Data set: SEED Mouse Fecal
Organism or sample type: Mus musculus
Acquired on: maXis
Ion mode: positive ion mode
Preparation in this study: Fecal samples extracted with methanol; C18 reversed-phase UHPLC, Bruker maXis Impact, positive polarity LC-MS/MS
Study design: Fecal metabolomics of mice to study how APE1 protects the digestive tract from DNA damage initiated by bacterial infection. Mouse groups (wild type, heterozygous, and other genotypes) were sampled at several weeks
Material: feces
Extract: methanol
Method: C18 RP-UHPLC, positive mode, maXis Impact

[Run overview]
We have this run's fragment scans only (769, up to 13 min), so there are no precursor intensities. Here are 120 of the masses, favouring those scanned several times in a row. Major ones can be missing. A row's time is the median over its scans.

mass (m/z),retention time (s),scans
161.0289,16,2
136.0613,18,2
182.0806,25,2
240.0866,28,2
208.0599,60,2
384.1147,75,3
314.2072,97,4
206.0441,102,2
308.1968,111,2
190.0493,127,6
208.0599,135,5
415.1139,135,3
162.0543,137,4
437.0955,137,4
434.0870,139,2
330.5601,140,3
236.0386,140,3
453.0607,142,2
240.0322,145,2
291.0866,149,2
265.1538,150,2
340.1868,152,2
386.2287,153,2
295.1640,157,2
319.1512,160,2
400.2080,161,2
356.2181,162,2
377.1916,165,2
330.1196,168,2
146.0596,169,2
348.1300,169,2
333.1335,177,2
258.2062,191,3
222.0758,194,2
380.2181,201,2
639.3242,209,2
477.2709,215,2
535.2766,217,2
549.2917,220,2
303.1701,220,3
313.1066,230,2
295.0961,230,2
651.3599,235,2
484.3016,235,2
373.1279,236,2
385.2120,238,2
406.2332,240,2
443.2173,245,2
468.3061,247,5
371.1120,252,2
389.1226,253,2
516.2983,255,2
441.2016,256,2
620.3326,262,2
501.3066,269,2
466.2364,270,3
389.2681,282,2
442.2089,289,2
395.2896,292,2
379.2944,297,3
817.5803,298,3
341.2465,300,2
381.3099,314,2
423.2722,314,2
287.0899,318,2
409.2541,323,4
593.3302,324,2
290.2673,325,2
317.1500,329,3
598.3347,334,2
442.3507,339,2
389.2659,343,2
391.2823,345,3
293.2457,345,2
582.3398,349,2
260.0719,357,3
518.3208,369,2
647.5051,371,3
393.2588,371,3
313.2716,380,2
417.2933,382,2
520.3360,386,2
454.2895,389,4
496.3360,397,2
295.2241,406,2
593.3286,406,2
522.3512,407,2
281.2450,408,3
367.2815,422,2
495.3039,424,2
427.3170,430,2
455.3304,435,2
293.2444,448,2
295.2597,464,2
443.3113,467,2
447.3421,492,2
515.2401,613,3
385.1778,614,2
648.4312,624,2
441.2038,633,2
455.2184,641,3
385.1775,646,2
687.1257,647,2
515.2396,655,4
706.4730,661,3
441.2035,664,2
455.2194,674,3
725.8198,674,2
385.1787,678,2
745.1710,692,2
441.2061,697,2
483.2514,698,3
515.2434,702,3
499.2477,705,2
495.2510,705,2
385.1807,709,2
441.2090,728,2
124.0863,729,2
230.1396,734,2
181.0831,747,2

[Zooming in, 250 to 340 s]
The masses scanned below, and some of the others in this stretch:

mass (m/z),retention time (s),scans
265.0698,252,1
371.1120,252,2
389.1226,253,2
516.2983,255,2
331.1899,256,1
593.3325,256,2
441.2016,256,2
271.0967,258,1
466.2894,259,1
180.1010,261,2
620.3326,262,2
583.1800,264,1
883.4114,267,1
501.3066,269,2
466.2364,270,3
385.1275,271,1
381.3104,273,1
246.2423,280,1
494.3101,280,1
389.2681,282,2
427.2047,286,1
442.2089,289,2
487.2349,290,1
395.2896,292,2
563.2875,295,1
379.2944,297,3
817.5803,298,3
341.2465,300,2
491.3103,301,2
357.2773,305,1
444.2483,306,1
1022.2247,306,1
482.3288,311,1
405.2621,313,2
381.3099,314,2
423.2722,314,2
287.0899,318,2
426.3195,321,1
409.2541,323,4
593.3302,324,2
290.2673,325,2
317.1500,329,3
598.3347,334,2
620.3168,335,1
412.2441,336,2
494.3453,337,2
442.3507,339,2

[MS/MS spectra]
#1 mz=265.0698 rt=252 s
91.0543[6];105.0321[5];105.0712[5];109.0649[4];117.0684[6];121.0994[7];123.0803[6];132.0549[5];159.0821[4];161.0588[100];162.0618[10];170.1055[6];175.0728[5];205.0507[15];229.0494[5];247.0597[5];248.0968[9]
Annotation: Ion formula probably C13H13O6+.
Structure candidates for C13H12O6 [M+H]+, most likely first: 0.13 dimethyl 1-oxo-4H-isochromene-3,3-dicarboxylate, COC(=O)C1(C(=O)OC)Cc2ccccc2C(=O)O1; 0.87 not listed
Fragment ions: 91.0543: C7H7+ (loss of C6H6O6); 105.0321: C7H5O+ (loss of C6H8O5); 109.0649: C7H9O+ (loss of C6H4O5); 117.0684: C9H9+ (loss of C4H4O6); 161.0588: C10H9O2+ (loss of C3H4O4); 175.0728: C11H11O2+ (loss of C2H2O4); 229.0494: C13H9O4+ (loss of 2 H2O); 247.0597: C13H11O5+ (loss of H2O)

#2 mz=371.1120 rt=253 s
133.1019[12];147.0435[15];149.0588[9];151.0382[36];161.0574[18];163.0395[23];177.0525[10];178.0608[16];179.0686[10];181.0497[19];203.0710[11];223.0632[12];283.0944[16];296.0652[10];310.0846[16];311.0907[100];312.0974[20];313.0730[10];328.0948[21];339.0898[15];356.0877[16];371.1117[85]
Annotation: Ion formula probably C20H19O7+.
Fragment ions: 133.1019: C10H13+; 147.0435: C9H7O2+; 149.0588: C9H9O2+; 151.0382: C8H7O3+; 161.0574: C10H9O2+; 163.0395: C9H7O3+; 177.0525: C10H9O3+ (loss of C10H10O4); 179.0686: C10H11O3+ (loss of C10H8O4); 181.0497: C9H9O4+ (loss of C11H10O3); 203.0710: C12H11O3+ (loss of C8H8O4); 283.0944: C17H15O4+ (loss of C3H4O3); 311.0907: C18H15O5+ (loss of C2H4O2); 371.1117: precursor

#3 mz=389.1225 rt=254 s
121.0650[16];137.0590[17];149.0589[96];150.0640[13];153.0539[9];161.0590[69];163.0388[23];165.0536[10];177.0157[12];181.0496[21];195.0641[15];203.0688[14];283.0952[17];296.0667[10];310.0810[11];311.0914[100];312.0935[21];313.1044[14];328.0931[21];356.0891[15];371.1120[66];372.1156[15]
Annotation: C20H21O8+; most likely C20H20O8 as [M+H]+. No structure assigned.
Fragment ions: 121.0650: C8H9O+; 137.0590: C8H9O2+; 149.0589: C9H9O2+; 153.0539: C8H9O3+; 161.0590: C10H9O2+; 163.0388: C9H7O3+; 165.0536: C9H9O3+; 177.0157: C9H5O4+; 181.0496: C9H9O4+; 195.0641: C10H11O4+ (loss of C10H10O4); 203.0688: C12H11O3+ (loss of C8H10O5); 283.0952: C17H15O4+ (loss of C3H6O4); 311.0914: C18H15O5+ (loss of C2H6O3); 313.1044: C18H17O5+ (loss of C2H4O3); 371.1120: C20H19O7+ (loss of H2O)

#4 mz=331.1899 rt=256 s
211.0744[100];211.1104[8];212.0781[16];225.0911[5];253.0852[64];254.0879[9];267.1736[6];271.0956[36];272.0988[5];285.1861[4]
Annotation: Composition C20H27O4+; not identified further. A better scan would help confirm this. Much of the strong signal is not assigned to this ion.

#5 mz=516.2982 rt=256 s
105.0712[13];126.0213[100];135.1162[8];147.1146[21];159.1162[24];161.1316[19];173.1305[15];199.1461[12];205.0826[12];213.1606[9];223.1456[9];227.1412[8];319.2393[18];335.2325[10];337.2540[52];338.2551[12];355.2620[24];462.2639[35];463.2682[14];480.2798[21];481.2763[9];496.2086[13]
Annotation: C26H45NO7S, [M+H]+: taurohyocholic acid or an isomer (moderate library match). CC(CCC(=O)NCCS(=O)(=O)O)C1CCC2C3C(O)C(O)C4CC(O)CCC4(C)C3CCC12C. Class: Lipids and lipid-like molecules / Steroids and steroid derivatives.
Fragment ions: 126.0213: C2H8NO3S+; 135.1162: C10H15+; 147.1146: C11H15+; 159.1162: C12H15+; 161.1316: C12H17+; 173.1305: C13H17+; 199.1461: C15H19+; 213.1606: C16H21+; 223.1456: C17H19+; 227.1412: C16H19O+; 319.2393: C24H31+; 462.2639: C26H40NO4S+ (loss of 3 H2O); 480.2798: C26H42NO5S+ (loss of 2 H2O)

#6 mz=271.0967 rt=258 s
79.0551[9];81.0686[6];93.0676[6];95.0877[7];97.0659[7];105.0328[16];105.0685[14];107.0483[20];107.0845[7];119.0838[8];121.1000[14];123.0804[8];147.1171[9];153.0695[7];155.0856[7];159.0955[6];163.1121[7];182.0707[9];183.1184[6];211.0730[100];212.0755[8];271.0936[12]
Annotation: C16H15O4+; most likely C16H14O4 as [M+H]+. No structure assigned.
Fragment ions: 79.0551: C6H7+ (loss of C10H8O4); 81.0686: C6H9+ (loss of C10H6O4); 105.0328: C7H5O+ (loss of C9H10O3); 105.0685: C8H9+ (loss of C8H6O4); 107.0483: C7H7O+ (loss of C9H8O3); 107.0845: C8H11+ (loss of C8H4O4); 119.0838: C9H11+ (loss of C7H4O4); 123.0804: C8H11O+ (loss of C8H4O3); 153.0695: C12H9+ (loss of C4H6O4); 155.0856: C12H11+ (loss of C4H4O4); 211.0730: C14H11O2+ (loss of C2H4O2); 271.0936: precursor

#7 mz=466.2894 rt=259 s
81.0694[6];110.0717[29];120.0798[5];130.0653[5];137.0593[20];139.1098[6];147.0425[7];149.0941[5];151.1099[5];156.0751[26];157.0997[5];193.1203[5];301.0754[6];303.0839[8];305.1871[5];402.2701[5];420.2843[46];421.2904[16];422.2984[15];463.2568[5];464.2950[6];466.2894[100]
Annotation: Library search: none. Tentative formulas, best first: C24H40N3O6+, score 0.45. Mass differences fit CO2 to 422.2984, CH2O2 to 420.2843, CH2O2 + H2O to 402.2701. Fragments with one fitting formula: 130.0653 C9H8N+, 81.0694 C6H9+.

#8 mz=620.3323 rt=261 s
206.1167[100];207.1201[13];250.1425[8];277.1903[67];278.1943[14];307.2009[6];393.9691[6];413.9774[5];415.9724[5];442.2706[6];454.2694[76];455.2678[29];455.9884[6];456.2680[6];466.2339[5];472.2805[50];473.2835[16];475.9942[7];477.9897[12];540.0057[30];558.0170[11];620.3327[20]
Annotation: Ion formula probably C30H46N5O9+. This ion alone may not settle the call.
Fragment ions: 206.1167: C12H16NO2+; 250.1425: C14H20NO3+; 277.1903: C16H25N2O2+; 307.2009: C17H27N2O3+; 455.2678: C18H39N4O9+ (loss of C12H7N); 472.2805: C26H38N3O5+ (loss of C4H8N2O4); 620.3327: precursor

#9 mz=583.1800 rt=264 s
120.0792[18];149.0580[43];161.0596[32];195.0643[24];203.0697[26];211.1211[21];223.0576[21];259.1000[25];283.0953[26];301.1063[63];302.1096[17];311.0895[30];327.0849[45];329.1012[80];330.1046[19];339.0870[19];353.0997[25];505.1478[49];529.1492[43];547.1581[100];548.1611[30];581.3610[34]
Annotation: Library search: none. No formula scored well. Mass differences fit 2 H2O to 547.1581, 3 H2O to 529.1492.

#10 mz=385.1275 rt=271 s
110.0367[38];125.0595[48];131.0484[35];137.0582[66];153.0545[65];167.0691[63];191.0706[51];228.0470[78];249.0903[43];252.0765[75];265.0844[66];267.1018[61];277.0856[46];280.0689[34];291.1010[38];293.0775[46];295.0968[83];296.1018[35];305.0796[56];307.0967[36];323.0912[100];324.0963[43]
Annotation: Likely calcium adduct ion: CaC18H26O5Na+.

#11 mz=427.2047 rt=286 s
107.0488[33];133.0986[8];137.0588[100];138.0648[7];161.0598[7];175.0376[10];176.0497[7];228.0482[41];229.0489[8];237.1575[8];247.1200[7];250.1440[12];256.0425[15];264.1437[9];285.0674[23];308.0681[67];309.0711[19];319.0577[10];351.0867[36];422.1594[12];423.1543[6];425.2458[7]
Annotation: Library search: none. No formula scored well.

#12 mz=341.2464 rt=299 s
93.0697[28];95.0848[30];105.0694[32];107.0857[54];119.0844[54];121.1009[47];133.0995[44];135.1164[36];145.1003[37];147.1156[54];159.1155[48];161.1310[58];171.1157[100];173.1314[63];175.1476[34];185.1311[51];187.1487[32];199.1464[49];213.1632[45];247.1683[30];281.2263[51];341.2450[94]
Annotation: Composition C23H33O2+; not identified further.
Fragment ions: 93.0697: C7H9+; 95.0848: C7H11+; 105.0694: C8H9+; 107.0857: C8H11+; 119.0844: C9H11+; 121.1009: C9H13+; 133.0995: C10H13+; 135.1164: C10H15+; 145.1003: C11H13+ (loss of C12H20O2); 147.1156: C11H15+ (loss of C12H18O2); 159.1155: C12H15+ (loss of C11H18O2); 161.1310: C12H17+ (loss of C11H16O2); 171.1157: C13H15+ (loss of C10H18O2); 173.1314: C13H17+ (loss of C10H16O2); 175.1476: C13H19+ (loss of C10H14O2); 185.1311: C14H17+ (loss of C9H16O2); 187.1487: C14H19+ (loss of C9H14O2); 199.1464: C15H19+ (loss of C8H14O2); 213.1632: C16H21+ (loss of C7H12O2); 247.1683: C16H23O2+ (loss of C7H10); 281.2263: C21H29+ (loss of C2H4O2); 341.2450: precursor

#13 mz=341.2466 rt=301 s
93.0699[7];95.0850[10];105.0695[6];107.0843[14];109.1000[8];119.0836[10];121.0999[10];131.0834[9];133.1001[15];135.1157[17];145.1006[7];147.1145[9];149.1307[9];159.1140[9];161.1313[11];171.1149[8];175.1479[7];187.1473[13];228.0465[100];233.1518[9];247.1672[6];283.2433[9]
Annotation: Ion formula probably C23H33O2+. Much of the strong signal is not assigned to this ion.

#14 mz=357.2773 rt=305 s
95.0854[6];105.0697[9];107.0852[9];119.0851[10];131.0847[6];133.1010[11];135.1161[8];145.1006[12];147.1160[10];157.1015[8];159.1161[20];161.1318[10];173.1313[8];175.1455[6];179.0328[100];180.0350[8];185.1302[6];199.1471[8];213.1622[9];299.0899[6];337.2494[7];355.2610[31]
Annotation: Ion formula probably C24H37O2+. Much of the strong signal is not assigned to this ion.

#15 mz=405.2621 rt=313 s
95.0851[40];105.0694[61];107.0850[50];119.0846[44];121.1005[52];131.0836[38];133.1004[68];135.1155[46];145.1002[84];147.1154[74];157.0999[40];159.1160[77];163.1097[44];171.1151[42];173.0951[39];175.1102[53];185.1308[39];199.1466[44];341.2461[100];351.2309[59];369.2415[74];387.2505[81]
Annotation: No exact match. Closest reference: 1beta,3alpha,7alpha-Trihydroxy-5beta-cholan-24-oic Acid, CC(CCC(=O)O)C1CCC2C3C(O)CC4CC(O)CC(O)C4(C)C3CCC12C ([M+H-2H2O]+ 373.2737), shifted by +31.9898 (+O2). That gives C24H37O5+. The scaffold is a hypothesis.
Fragment ions: 95.0851: C7H11+; 105.0694: C8H9+; 107.0850: C8H11+; 119.0846: C9H11+; 121.1005: C9H13+; 131.0836: C10H11+; 133.1004: C10H13+; 135.1155: C10H15+; 145.1002: C11H13+; 147.1154: C11H15+; 157.0999: C12H13+; 159.1160: C12H15+; 163.1097: C11H15O+; 171.1151: C13H15+; 175.1102: C12H15O+; 185.1308: C14H17+; 199.1466: C15H19+; 351.2309: C24H31O2+ (loss of 3 H2O); 369.2415: C24H33O3+ (loss of 2 H2O); 387.2505: C24H35O4+ (loss of H2O)

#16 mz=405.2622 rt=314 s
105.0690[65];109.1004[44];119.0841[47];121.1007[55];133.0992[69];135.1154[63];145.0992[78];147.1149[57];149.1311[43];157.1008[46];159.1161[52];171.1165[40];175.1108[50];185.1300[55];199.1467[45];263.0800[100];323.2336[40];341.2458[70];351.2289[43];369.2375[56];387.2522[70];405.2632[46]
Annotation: C24H37O5+; most likely C24H36O5 as [M+H]+. No structure assigned. A better scan would help confirm this.
Structure candidates for C24H36O5 [M+H]+, most likely first: 0.08 CC(CCC(=O)O)C1CCC2C1(C)CCC1C23C=CC2(CC(O)CCC12C)OO3; 0.06 6,7-diketolithocholic acid, CC(CCC(=O)O)C1CCC2C3C(=O)C(=O)C4CC(O)CCC4(C)C3CCC12C; 0.03 CC(CCC(=O)O)C1CCC2C3CCC4CC(O)C(=O)C(=O)C4(C)C3CCC12C; 0.83 not listed
Fragment ions: 105.0690: C8H9+; 109.1004: C8H13+; 119.0841: C9H11+; 121.1007: C9H13+; 133.0992: C10H13+; 135.1154: C10H15+; 145.0992: C11H13+; 147.1149: C11H15+; 149.1311: C11H17+; 157.1008: C12H13+; 159.1161: C12H15+; 171.1165: C13H15+; 175.1108: C12H15O+; 185.1300: C14H17+; 199.1467: C15H19+; 323.2336: C23H31O+; 341.2458: C23H33O2+ (loss of CH2O2 + H2O); 351.2289: C24H31O2+ (loss of 3 H2O); 369.2375: C24H33O3+ (loss of 2 H2O); 387.2522: C24H35O4+ (loss of H2O); 405.2632: precursor

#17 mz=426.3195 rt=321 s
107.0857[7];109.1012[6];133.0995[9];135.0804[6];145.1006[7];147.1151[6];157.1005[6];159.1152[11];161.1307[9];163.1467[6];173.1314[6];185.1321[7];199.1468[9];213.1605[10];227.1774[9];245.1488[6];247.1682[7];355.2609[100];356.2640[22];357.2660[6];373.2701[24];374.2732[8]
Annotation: Formula C24H40O5, ion [M+NH4]+. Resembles cholic acid (CC(CCC(=O)O)C1CCC2C3C(O)CC4CC(O)CCC4(C)C3CC(O)C12C) but not peak for peak; possibly an isomer. Class: Lipids and lipid-like molecules / Steroids and steroid derivatives.
Fragment ions: 107.0857: C8H11+; 109.1012: C8H13+; 133.0995: C10H13+; 145.1006: C11H13+; 147.1151: C11H15+; 157.1005: C12H13+; 159.1152: C12H15+; 161.1307: C12H17+; 173.1314: C13H17+; 185.1321: C14H17+; 199.1468: C15H19+; 227.1774: C17H23+; 355.2609: C24H35O2+; 373.2701: C24H37O3+ (loss of 2 H2O + NH3)

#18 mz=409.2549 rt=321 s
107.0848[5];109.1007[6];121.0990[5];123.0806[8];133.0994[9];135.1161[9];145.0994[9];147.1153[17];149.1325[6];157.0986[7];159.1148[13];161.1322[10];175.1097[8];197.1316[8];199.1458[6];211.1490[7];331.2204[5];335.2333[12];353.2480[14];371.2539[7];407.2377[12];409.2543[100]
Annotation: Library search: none. Tentative formulas, best first: C21H36F3O4+, score 0.08. Fragments with one fitting formula: 161.1322 C12H17+, 149.1325 C11H17+, 135.1161 C10H15+, 109.1007 C8H13+.

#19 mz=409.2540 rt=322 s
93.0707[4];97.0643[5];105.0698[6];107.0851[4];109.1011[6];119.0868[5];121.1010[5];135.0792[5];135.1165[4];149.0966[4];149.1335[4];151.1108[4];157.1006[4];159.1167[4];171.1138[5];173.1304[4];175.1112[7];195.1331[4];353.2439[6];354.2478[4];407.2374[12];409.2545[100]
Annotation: Ion formula probably C23H37O6+. A better scan would help confirm this.
Fragment ions: 93.0707: C7H9+; 97.0643: C6H9O+; 105.0698: C8H9+; 107.0851: C8H11+; 109.1011: C8H13+; 121.1010: C9H13+; 135.0792: C9H11O+; 135.1165: C10H15+; 149.0966: C10H13O+; 151.1108: C10H15O+; 157.1006: C12H13+; 159.1167: C12H15+; 173.1304: C13H17+; 175.1112: C12H15O+; 409.2545: precursor

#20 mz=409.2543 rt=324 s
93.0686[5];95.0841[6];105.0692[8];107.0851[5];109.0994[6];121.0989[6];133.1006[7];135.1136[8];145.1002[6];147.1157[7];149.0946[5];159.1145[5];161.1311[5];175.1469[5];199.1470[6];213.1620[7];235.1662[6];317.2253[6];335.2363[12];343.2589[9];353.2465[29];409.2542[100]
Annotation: Ion formula probably C23H37O6+. A better scan would help confirm this.
Fragment ions: 93.0686: C7H9+; 95.0841: C7H11+; 105.0692: C8H9+; 107.0851: C8H11+; 109.0994: C8H13+; 133.1006: C10H13+; 145.1002: C11H13+; 147.1157: C11H15+; 149.0946: C10H13O+; 159.1145: C12H15+; 161.1311: C12H17+; 175.1469: C13H19+; 199.1470: C15H19+; 213.1620: C16H21+ (loss of C7H16O6); 235.1662: C15H23O2+ (loss of C8H14O4); 409.2542: precursor

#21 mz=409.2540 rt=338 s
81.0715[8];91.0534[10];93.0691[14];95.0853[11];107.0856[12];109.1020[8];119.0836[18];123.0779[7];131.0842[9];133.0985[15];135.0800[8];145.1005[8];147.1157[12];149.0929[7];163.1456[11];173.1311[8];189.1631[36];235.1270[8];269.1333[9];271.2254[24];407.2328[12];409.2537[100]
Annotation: Ion formula probably C23H37O6+. A better scan would help confirm this.
Structure candidates for C23H36O6 [M+H]+, most likely first: 0.15 Mevinic acid, CCC(C)C(=O)OC1CCC=C2C=CC(C)C(CCC(O)CC(O)CC(=O)O)C21; 0.85 not listed
Fragment ions: 91.0534: C7H7+; 93.0691: C7H9+; 95.0853: C7H11+; 107.0856: C8H11+; 109.1020: C8H13+; 119.0836: C9H11+; 131.0842: C10H11+; 135.0800: C9H11O+; 145.1005: C11H13+; 147.1157: C11H15+; 173.1311: C13H17+; 189.1631: C14H21+; 271.2254: C16H31O3+ (loss of C7H6O3); 409.2537: precursor

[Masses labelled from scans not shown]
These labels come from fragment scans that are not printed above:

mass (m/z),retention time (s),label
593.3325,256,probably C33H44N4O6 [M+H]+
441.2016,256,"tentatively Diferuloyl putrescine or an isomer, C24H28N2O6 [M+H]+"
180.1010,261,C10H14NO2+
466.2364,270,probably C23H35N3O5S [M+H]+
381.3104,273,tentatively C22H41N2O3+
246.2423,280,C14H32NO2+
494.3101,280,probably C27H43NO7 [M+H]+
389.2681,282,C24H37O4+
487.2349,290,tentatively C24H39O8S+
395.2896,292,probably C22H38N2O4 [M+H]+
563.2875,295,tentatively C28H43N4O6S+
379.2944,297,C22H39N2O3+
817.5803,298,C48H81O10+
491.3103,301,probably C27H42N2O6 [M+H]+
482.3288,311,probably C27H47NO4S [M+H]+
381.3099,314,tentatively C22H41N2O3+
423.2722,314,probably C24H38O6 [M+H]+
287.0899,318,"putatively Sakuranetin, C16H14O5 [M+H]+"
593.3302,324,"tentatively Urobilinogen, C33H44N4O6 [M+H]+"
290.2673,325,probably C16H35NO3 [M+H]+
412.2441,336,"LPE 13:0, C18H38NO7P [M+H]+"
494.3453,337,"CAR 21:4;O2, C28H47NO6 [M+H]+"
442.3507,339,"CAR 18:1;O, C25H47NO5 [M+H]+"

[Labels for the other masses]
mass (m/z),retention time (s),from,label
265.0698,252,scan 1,tentatively C13H13O6+
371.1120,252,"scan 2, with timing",probably [M+H-H2O]+ of the molecule that gives 389.1226 (C20H20O8)
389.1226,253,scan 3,probably C20H20O8 [M+H]+
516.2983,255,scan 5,"tentatively taurohyocholic acid or an isomer, C26H45NO7S [M+H]+"
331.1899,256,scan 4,probably C20H27O4+ (the spectrum may be mixed)
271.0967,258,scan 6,probably C16H14O4 [M+H]+
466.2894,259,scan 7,not assigned
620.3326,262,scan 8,tentatively C30H46N5O9+
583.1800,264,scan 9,not assigned
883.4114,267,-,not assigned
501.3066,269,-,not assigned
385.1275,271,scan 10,probably a calcium adduct ion
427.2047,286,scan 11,not assigned
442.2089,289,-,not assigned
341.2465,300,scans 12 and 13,C23H33O2+
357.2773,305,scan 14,tentatively C24H37O2+ (the spectrum may be mixed)
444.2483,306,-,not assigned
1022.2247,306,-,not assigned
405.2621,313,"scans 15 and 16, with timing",probably [M+H-H2O]+ of the molecule that gives 423.2722 (C24H38O6)
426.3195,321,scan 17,"tentatively cholic acid or an isomer, C24H40O5 [M+NH4]+"
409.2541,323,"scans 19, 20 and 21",tentatively C23H37O6+
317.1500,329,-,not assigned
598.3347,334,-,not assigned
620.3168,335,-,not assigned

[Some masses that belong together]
- At 253 s, 2 masses probably come from one molecule, C20H20O8: 389.1226 [M+H]+ and 371.1120 [M+H-H2O]+.
- At 314 s, 2 masses probably come from one molecule, C24H38O6: 423.2722 [M+H]+ and 405.2621 [M+H-H2O]+.